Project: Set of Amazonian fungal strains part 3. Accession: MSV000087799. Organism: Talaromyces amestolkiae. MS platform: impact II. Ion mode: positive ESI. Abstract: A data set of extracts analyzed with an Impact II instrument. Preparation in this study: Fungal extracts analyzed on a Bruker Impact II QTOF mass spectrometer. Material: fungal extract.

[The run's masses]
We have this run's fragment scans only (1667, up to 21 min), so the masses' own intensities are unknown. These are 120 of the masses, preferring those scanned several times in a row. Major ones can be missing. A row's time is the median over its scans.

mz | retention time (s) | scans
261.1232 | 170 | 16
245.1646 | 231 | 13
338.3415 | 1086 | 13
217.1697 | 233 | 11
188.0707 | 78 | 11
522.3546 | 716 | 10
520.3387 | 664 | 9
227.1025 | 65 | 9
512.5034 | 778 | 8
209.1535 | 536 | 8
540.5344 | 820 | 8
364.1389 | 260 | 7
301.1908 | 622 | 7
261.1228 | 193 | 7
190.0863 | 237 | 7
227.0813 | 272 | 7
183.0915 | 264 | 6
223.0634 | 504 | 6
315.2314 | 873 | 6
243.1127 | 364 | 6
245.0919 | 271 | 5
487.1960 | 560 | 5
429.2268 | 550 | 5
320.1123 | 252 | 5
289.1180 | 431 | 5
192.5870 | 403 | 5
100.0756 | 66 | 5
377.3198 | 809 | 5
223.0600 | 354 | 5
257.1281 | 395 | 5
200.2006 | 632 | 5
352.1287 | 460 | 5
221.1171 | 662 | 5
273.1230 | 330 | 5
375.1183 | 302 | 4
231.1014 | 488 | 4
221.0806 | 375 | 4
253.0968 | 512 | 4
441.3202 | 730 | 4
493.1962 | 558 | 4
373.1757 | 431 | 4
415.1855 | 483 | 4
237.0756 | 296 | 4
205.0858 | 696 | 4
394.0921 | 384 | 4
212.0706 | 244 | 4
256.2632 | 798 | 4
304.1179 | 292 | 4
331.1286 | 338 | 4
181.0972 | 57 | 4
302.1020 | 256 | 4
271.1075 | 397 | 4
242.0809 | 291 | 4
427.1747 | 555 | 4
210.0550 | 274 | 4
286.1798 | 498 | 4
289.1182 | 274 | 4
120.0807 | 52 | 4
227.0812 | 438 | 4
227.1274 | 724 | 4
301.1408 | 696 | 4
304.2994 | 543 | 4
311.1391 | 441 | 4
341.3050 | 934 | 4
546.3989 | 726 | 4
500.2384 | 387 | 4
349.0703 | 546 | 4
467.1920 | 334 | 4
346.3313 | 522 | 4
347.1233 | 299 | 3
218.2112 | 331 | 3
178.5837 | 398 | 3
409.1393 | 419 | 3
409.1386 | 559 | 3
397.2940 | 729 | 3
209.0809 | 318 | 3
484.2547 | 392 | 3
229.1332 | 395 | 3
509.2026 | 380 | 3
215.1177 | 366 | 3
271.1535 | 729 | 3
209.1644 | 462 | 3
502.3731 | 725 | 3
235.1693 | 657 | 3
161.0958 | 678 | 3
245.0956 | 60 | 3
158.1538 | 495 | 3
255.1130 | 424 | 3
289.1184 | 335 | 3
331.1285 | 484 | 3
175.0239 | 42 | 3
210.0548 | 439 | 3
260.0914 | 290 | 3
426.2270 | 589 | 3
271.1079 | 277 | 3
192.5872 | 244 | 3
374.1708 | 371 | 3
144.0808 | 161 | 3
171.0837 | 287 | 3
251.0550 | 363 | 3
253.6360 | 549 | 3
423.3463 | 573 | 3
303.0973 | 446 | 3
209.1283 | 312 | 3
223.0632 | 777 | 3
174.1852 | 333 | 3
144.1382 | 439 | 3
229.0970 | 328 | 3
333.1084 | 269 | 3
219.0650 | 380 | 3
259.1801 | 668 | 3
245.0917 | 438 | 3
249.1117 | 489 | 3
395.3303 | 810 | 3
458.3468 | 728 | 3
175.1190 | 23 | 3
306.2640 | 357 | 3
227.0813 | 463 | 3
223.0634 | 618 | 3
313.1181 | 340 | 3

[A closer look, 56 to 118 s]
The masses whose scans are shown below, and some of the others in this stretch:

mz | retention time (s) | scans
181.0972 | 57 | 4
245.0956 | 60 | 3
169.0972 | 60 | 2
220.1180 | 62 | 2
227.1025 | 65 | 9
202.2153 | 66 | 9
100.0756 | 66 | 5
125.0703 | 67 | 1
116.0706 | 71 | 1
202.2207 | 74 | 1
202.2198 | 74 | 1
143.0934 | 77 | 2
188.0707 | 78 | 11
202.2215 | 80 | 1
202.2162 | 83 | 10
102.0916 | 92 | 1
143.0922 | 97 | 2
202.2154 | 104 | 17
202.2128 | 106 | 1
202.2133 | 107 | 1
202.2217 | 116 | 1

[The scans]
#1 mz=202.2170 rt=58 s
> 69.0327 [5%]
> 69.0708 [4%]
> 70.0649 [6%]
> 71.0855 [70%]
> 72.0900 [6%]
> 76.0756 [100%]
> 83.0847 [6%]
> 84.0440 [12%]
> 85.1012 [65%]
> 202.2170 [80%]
C12H28NO+; most likely C12H27NO as [M+H]+. No structure assigned. Estimated probability 0.85.
Fragment ions: 69.0708 = C5H9+; 70.0649 = C4H8N+; 71.0855 = C5H11+; 76.0756 = C3H10NO+; 83.0847 = C6H11+; 85.1012 = C6H13+; 202.2170 = C12H28NO+ precursor

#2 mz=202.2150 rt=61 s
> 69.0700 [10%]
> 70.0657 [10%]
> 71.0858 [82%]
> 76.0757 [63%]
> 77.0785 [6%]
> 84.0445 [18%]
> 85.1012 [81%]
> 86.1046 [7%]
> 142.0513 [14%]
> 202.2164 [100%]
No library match. No confident formula. Small ions: 85.1012 C6H13+, 76.0757 C3H10NO+, 71.0858 C5H11+.

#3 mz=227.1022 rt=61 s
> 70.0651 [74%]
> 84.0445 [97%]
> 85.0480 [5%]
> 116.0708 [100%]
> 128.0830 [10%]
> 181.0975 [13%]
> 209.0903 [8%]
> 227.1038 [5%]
Level 2: PyroGlu-Pro | C10H14N2O4 | [M+H]+ | O=C1CCC(C(=O)N2CCCC2C(=O)O)N1. Compound class: Carboxylic acids and derivatives.
Fragment ions: 70.0651 = C4H8N+ pyrrolinium (proline/pyrrolidine immonium); 84.0445 = C4H6NO+; 116.0708 = C5H10NO2+; 181.0975 = C9H13N2O2+ (CH2O2 lost); 227.1038 = C10H15N2O4+ precursor

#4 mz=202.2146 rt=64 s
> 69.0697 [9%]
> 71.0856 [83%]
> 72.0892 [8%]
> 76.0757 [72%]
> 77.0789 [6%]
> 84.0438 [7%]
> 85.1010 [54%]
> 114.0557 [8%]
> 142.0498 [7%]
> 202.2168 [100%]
C12H28NO+; most likely C12H27NO as [M+H]+. No structure assigned. Estimated probability 0.85.
Fragment ions: 69.0697 = C5H9+; 71.0856 = C5H11+; 76.0757 = C3H10NO+; 85.1010 = C6H13+; 202.2168 = C12H28NO+ precursor

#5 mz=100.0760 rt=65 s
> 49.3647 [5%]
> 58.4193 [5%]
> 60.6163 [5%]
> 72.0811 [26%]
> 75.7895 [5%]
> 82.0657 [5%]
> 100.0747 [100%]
The ion is C5H10NO+. A better scan would help confirm this. Estimated probability 0.98.
Fragment ions: 72.0811 = C4H10N+ (CO lost); 82.0657 = C5H8N+ (H2O lost); 100.0747 = C5H10NO+ precursor

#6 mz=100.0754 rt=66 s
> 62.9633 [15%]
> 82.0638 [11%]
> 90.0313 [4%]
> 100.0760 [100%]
Tentative composition C5H10NO+.

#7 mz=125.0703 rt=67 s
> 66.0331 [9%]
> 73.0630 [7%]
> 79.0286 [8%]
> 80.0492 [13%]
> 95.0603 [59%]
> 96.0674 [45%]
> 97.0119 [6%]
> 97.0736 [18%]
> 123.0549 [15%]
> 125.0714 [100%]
C6H9N2O+; most likely C6H8N2O as [M+H]+. No structure assigned. Estimated probability 0.86.
Possible structures for C6H8N2O [M+H]+ (probability): Cn1cnc(CC=O)c1, p=29%; none of these, p=71%
Fragment ions: 66.0331 = C4H4N+ (C2H5NO lost); 79.0286 = C4H3N2+ (C2H6O lost); 80.0492 = C5H6N+ (CH3NO lost); 95.0603 = C5H7N2+ (CH2O lost); 125.0714 = C6H9N2O+ precursor

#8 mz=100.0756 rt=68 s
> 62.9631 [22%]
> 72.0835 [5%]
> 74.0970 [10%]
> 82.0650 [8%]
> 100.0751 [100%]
The ion is C5H10NO+.

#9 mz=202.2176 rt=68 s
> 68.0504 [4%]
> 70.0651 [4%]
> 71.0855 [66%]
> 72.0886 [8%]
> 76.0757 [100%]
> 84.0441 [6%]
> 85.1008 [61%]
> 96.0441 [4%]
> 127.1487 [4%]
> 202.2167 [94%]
C12H28NO+; most likely C12H27NO as [M+H]+. No structure assigned. Estimated probability 0.86.
Fragment ions: 70.0651 = C4H8N+; 71.0855 = C5H11+; 76.0757 = C3H10NO+; 85.1008 = C6H13+; 127.1487 = C9H19+ (C3H9NO lost); 202.2167 = C12H28NO+ precursor

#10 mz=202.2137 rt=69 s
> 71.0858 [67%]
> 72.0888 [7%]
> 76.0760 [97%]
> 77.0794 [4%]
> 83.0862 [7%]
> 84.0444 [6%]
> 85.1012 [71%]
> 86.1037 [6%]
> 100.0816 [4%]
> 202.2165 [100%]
C12H28NO+; most likely C12H27NO as [M+H]+. No structure assigned. Estimated probability 0.86.
Fragment ions: 71.0858 = C5H11+; 76.0760 = C3H10NO+; 83.0862 = C6H11+; 85.1012 = C6H13+; 202.2165 = C12H28NO+ precursor

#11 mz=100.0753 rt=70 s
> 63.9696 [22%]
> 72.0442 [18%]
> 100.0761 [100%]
The ion is C5H10NO+. A better scan would help confirm this.

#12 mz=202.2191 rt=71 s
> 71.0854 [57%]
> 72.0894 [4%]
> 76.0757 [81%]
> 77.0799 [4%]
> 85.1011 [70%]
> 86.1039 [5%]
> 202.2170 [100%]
C12H28NO+; most likely C12H27NO as [M+H]+. No structure assigned. Estimated probability 0.85.
Fragment ions: 71.0854 = C5H11+; 76.0757 = C3H10NO+; 85.1011 = C6H13+; 202.2170 = C12H28NO+ precursor

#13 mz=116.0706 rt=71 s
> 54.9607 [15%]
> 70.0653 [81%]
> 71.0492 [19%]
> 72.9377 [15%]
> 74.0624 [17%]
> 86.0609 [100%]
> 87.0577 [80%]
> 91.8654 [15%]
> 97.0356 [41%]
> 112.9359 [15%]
The ion is C5H10NO2+. Possibly formed in the source. Estimated probability 1.00.
Fragment ions: 70.0653 = C4H8N+ (CH2O2 lost); 71.0492 = C4H7O+ (CH3NO lost); 86.0609 = C4H8NO+ (CH2O lost)

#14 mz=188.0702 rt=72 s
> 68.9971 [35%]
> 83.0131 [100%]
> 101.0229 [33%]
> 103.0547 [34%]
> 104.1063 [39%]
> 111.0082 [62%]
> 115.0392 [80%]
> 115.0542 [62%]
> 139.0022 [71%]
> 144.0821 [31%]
The ion is C11H10NO2+.

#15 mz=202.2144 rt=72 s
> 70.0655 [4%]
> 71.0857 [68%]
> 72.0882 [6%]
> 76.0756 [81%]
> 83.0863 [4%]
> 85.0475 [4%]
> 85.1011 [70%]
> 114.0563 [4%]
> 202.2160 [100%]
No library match. No confident formula.

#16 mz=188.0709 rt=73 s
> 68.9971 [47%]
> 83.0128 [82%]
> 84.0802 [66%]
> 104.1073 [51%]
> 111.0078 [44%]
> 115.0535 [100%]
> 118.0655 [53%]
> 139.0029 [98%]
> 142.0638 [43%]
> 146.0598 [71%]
Tentative composition C11H10NO2+. Much of the strong signal is not assigned to this ion.

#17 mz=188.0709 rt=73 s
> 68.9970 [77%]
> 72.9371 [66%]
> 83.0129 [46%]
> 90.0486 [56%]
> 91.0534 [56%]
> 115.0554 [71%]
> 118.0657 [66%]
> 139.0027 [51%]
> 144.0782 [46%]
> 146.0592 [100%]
Tentative composition C11H10NO2+.

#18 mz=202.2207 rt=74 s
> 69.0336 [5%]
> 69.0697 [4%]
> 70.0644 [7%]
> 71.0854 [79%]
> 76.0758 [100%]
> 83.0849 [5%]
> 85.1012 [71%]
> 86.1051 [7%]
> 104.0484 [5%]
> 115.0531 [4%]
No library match. No confident formula.

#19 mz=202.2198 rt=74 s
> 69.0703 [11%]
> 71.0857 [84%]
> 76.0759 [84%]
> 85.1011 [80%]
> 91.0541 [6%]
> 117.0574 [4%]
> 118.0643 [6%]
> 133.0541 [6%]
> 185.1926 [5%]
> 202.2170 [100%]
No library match. No confident formula.

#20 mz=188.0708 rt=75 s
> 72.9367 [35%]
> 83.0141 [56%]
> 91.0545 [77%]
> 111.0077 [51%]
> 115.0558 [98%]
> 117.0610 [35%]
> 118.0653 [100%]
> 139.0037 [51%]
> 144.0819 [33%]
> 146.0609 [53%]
The ion is C11H10NO2+.

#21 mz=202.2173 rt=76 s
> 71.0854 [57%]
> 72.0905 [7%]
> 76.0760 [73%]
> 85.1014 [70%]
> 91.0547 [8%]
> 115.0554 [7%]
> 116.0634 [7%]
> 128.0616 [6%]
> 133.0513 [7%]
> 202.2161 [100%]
C12H28NO+; most likely C12H27NO as [M+H]+. No structure assigned. Estimated probability 0.85.
Fragment ions: 71.0854 = C5H11+; 76.0760 = C3H10NO+; 85.1014 = C6H13+; 202.2161 = C12H28NO+ precursor

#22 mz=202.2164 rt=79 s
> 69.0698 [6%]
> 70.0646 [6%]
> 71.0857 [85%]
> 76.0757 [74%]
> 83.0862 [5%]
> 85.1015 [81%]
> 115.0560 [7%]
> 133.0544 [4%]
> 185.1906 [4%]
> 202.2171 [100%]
C12H28NO+; most likely C12H27NO as [M+H]+. No structure assigned. Estimated probability 0.86.
Fragment ions: 69.0698 = C5H9+; 70.0646 = C4H8N+; 71.0857 = C5H11+; 76.0757 = C3H10NO+; 83.0862 = C6H11+; 85.1015 = C6H13+; 185.1906 = C12H25O+ (NH3 lost); 202.2171 = C12H28NO+ precursor

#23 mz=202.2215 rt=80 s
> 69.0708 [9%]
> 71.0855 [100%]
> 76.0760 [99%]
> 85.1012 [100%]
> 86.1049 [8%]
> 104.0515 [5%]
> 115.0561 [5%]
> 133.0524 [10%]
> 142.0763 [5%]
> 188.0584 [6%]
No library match. No confident formula.

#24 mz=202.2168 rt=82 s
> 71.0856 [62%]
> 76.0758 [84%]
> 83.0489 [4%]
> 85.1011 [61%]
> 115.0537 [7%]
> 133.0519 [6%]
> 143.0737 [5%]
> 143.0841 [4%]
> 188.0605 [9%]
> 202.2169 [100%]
C12H28NO+; most likely C12H27NO as [M+H]+. No structure assigned. Estimated probability 0.85.
Fragment ions: 71.0856 = C5H11+; 76.0758 = C3H10NO+; 85.1011 = C6H13+; 202.2169 = C12H28NO+ precursor

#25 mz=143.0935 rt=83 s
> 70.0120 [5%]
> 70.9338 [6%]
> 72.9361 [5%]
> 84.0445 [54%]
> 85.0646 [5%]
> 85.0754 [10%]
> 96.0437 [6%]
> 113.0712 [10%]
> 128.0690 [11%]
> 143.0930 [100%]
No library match. No confident formula. Small ions: 113.0712 C5H9N2O+, 85.0754 C4H9N2+, 84.0445 C4H6NO+. Commonly read as 84.0445 (glutamate or glutamine fragment), though other structures fit.

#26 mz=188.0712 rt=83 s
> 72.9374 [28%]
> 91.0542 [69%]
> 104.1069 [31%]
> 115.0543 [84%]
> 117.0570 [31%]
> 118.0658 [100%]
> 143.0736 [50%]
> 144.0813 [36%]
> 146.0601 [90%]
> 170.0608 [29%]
The ion is C11H10NO2+. A better scan would help confirm this. Estimated probability 0.95.
Fragment ions: 91.0542 = C7H7+ (C4H3NO2 lost); 115.0543 = C9H7+ (C2H3NO2 lost); 117.0570 = C8H7N+•; 118.0658 = C8H8N+ (C3H2O2 lost); 143.0736 = C10H9N+•; 144.0813 = C10H10N+ (CO2 lost); 146.0601 = C9H8NO+ (C2H2O lost); 170.0608 = C11H8NO+ (H2O lost)

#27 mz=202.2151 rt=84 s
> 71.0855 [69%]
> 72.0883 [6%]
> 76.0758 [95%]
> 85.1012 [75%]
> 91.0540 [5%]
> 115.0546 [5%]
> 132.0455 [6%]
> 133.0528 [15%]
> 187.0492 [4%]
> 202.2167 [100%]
C12H28NO+; most likely C12H27NO as [M+H]+. No structure assigned. Estimated probability 0.85.
Fragment ions: 71.0855 = C5H11+; 76.0758 = C3H10NO+; 85.1012 = C6H13+; 202.2167 = C12H28NO+ precursor

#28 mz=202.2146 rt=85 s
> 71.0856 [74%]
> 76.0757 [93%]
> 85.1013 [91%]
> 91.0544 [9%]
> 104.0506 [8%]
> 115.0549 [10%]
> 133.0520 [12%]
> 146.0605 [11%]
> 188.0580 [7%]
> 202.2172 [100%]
C12H28NO+; most likely C12H27NO as [M+H]+. No structure assigned. Estimated probability 0.84.
Fragment ions: 71.0856 = C5H11+; 76.0757 = C3H10NO+; 85.1013 = C6H13+; 202.2172 = C12H28NO+ precursor

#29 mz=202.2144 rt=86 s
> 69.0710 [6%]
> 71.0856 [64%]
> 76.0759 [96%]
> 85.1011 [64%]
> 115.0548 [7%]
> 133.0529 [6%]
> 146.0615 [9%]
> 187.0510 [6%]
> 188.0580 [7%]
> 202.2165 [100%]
C12H28NO+; most likely C12H27NO as [M+H]+. No structure assigned. Estimated probability 0.85.
Fragment ions: 71.0856 = C5H11+; 76.0759 = C3H10NO+; 85.1011 = C6H13+; 202.2165 = C12H28NO+ precursor

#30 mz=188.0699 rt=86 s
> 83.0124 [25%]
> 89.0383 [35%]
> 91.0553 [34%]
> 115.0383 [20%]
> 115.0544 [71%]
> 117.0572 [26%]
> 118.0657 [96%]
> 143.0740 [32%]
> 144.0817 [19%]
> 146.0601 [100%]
The ion is C11H10NO2+. Estimated probability 0.99.
Fragment ions: 83.0124 = C4H3O2+; 89.0383 = C7H5+ (C4H5NO2 lost); 115.0544 = C9H7+ (C2H3NO2 lost); 117.0572 = C8H7N+•; 118.0657 = C8H8N+ (C3H2O2 lost); 143.0740 = C10H9N+•; 144.0817 = C10H10N+ (CO2 lost); 146.0601 = C9H8NO+ (C2H2O lost)

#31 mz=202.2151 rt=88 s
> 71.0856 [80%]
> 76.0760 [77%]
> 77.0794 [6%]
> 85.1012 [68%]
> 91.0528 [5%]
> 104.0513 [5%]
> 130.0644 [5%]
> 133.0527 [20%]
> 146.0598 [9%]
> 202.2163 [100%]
C12H28NO+; most likely C12H27NO as [M+H]+. No structure assigned. Estimated probability 0.84.
Fragment ions: 71.0856 = C5H11+; 76.0760 = C3H10NO+; 85.1012 = C6H13+; 202.2163 = C12H28NO+ precursor

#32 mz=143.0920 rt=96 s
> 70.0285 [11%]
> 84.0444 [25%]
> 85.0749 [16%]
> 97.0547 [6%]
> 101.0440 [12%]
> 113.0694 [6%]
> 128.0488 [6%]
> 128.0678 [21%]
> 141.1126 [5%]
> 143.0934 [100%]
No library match. No confident formula. Small ions: 84.0444 C4H6NO+, 70.0285 C3H4NO+. Commonly read as 84.0444 (glutamate or glutamine fragment), though other structures fit.

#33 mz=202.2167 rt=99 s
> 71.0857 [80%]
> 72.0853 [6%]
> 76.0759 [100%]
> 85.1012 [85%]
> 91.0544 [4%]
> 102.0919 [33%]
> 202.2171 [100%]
C12H28NO+; most likely C12H27NO as [M+H]+. No structure assigned. Estimated probability 0.85.
Fragment ions: 71.0857 = C5H11+; 76.0759 = C3H10NO+; 85.1012 = C6H13+; 102.0919 = C5H12NO+; 202.2171 = C12H28NO+ precursor

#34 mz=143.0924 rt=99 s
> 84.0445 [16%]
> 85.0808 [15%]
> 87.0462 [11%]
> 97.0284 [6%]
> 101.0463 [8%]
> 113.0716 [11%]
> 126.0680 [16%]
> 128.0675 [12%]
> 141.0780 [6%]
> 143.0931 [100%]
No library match. No confident formula. Mass differences fit C3H6 to 101.0463. Small ions: 113.0716 C5H9N2O+, 84.0445 C4H6NO+. Commonly read as 84.0445 (glutamate or glutamine fragment), though other structures fit.

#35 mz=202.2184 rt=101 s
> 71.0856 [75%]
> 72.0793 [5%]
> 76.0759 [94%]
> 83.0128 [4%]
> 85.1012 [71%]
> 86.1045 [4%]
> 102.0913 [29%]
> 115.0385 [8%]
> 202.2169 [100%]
C12H28NO+; most likely C12H27NO as [M+H]+. No structure assigned. Estimated probability 0.85.
Fragment ions: 71.0856 = C5H11+; 76.0759 = C3H10NO+; 85.1012 = C6H13+; 102.0913 = C5H12NO+; 202.2169 = C12H28NO+ precursor

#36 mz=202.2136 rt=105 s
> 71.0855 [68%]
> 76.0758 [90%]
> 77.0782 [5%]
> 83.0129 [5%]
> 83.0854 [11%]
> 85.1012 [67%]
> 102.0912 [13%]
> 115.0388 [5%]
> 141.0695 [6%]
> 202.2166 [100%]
C12H28NO+; most likely C12H27NO as [M+H]+. No structure assigned. Estimated probability 0.86.
Fragment ions: 71.0855 = C5H11+; 76.0758 = C3H10NO+; 83.0854 = C6H11+; 85.1012 = C6H13+; 102.0912 = C5H12NO+; 202.2166 = C12H28NO+ precursor

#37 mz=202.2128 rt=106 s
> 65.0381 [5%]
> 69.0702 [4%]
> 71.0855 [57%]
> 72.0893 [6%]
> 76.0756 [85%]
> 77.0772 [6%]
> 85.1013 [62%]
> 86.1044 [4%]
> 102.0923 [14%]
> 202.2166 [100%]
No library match. No confident formula.

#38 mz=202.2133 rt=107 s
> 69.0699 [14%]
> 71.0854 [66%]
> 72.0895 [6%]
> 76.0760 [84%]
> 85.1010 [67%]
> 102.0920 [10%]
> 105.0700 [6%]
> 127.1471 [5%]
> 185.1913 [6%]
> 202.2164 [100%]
C12H28NO+; most likely C12H27NO as [M+H]+. No structure assigned. Estimated probability 0.86.
Fragment ions: 69.0699 = C5H9+; 71.0854 = C5H11+; 76.0760 = C3H10NO+; 85.1010 = C6H13+; 102.0920 = C5H12NO+; 202.2164 = C12H28NO+ precursor

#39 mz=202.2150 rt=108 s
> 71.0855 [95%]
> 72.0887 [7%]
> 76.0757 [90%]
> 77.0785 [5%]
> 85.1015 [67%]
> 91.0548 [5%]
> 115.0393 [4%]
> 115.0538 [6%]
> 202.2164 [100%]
C12H28NO+; most likely C12H27NO as [M+H]+. No structure assigned. Estimated probability 0.87.
Fragment ions: 71.0855 = C5H11+; 76.0757 = C3H10NO+; 85.1015 = C6H13+; 202.2164 = C12H28NO+ precursor

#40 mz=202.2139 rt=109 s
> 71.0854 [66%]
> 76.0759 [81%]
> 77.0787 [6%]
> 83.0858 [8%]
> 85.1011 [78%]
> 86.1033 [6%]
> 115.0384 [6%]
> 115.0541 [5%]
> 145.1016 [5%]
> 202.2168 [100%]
C12H28NO+; most likely C12H27NO as [M+H]+. No structure assigned. Estimated probability 0.86.
Fragment ions: 71.0854 = C5H11+; 76.0759 = C3H10NO+; 83.0858 = C6H11+; 85.1011 = C6H13+; 202.2168 = C12H28NO+ precursor

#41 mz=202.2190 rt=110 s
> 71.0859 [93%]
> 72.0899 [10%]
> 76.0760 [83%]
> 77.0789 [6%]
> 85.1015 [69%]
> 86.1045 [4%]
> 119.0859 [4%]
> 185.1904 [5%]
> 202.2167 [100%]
C12H28NO+; most likely C12H27NO as [M+H]+. No structure assigned. Estimated probability 0.85.
Fragment ions: 71.0859 = C5H11+; 76.0760 = C3H10NO+; 85.1015 = C6H13+; 185.1904 = C12H25O+ (NH3 lost); 202.2167 = C12H28NO+ precursor

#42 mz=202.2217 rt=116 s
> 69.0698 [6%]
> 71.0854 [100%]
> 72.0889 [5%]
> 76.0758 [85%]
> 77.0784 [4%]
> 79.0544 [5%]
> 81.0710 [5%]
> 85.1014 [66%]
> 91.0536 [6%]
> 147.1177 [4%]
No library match. No confident formula.

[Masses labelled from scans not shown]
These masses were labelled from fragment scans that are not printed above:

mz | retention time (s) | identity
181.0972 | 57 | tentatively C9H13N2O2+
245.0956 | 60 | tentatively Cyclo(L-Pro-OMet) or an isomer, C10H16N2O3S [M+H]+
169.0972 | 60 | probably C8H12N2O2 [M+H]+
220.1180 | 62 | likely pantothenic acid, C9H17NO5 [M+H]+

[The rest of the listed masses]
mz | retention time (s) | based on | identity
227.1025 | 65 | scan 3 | putatively PyroGlu-Pro, C10H14N2O4 [M+H]+
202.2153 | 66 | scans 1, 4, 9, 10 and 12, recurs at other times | probably C12H27NO [M+H]+ (perhaps background, or a peak's tail)
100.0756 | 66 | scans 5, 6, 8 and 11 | probably C5H10NO+
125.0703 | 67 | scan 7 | probably C6H8N2O [M+H]+
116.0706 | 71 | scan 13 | C5H10NO2+
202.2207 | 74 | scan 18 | unassigned
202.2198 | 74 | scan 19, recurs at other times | unassigned (perhaps background, or a peak's tail)
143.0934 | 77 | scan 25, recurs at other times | unassigned (perhaps background, or a peak's tail)
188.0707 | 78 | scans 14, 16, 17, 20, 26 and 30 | probably C11H10NO2+
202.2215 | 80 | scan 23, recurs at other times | unassigned (perhaps background, or a peak's tail)
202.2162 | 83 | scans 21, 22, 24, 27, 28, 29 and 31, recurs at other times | probably C12H27NO [M+H]+ (perhaps background, or a peak's tail)
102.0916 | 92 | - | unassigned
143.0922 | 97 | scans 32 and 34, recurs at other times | unassigned (perhaps background, or a peak's tail)
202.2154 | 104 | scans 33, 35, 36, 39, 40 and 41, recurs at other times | probably C12H27NO [M+H]+ (perhaps background, or a peak's tail)
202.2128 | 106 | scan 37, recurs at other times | unassigned (perhaps background, or a peak's tail)
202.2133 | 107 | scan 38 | probably C12H27NO [M+H]+
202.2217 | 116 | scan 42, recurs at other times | unassigned (perhaps background, or a peak's tail)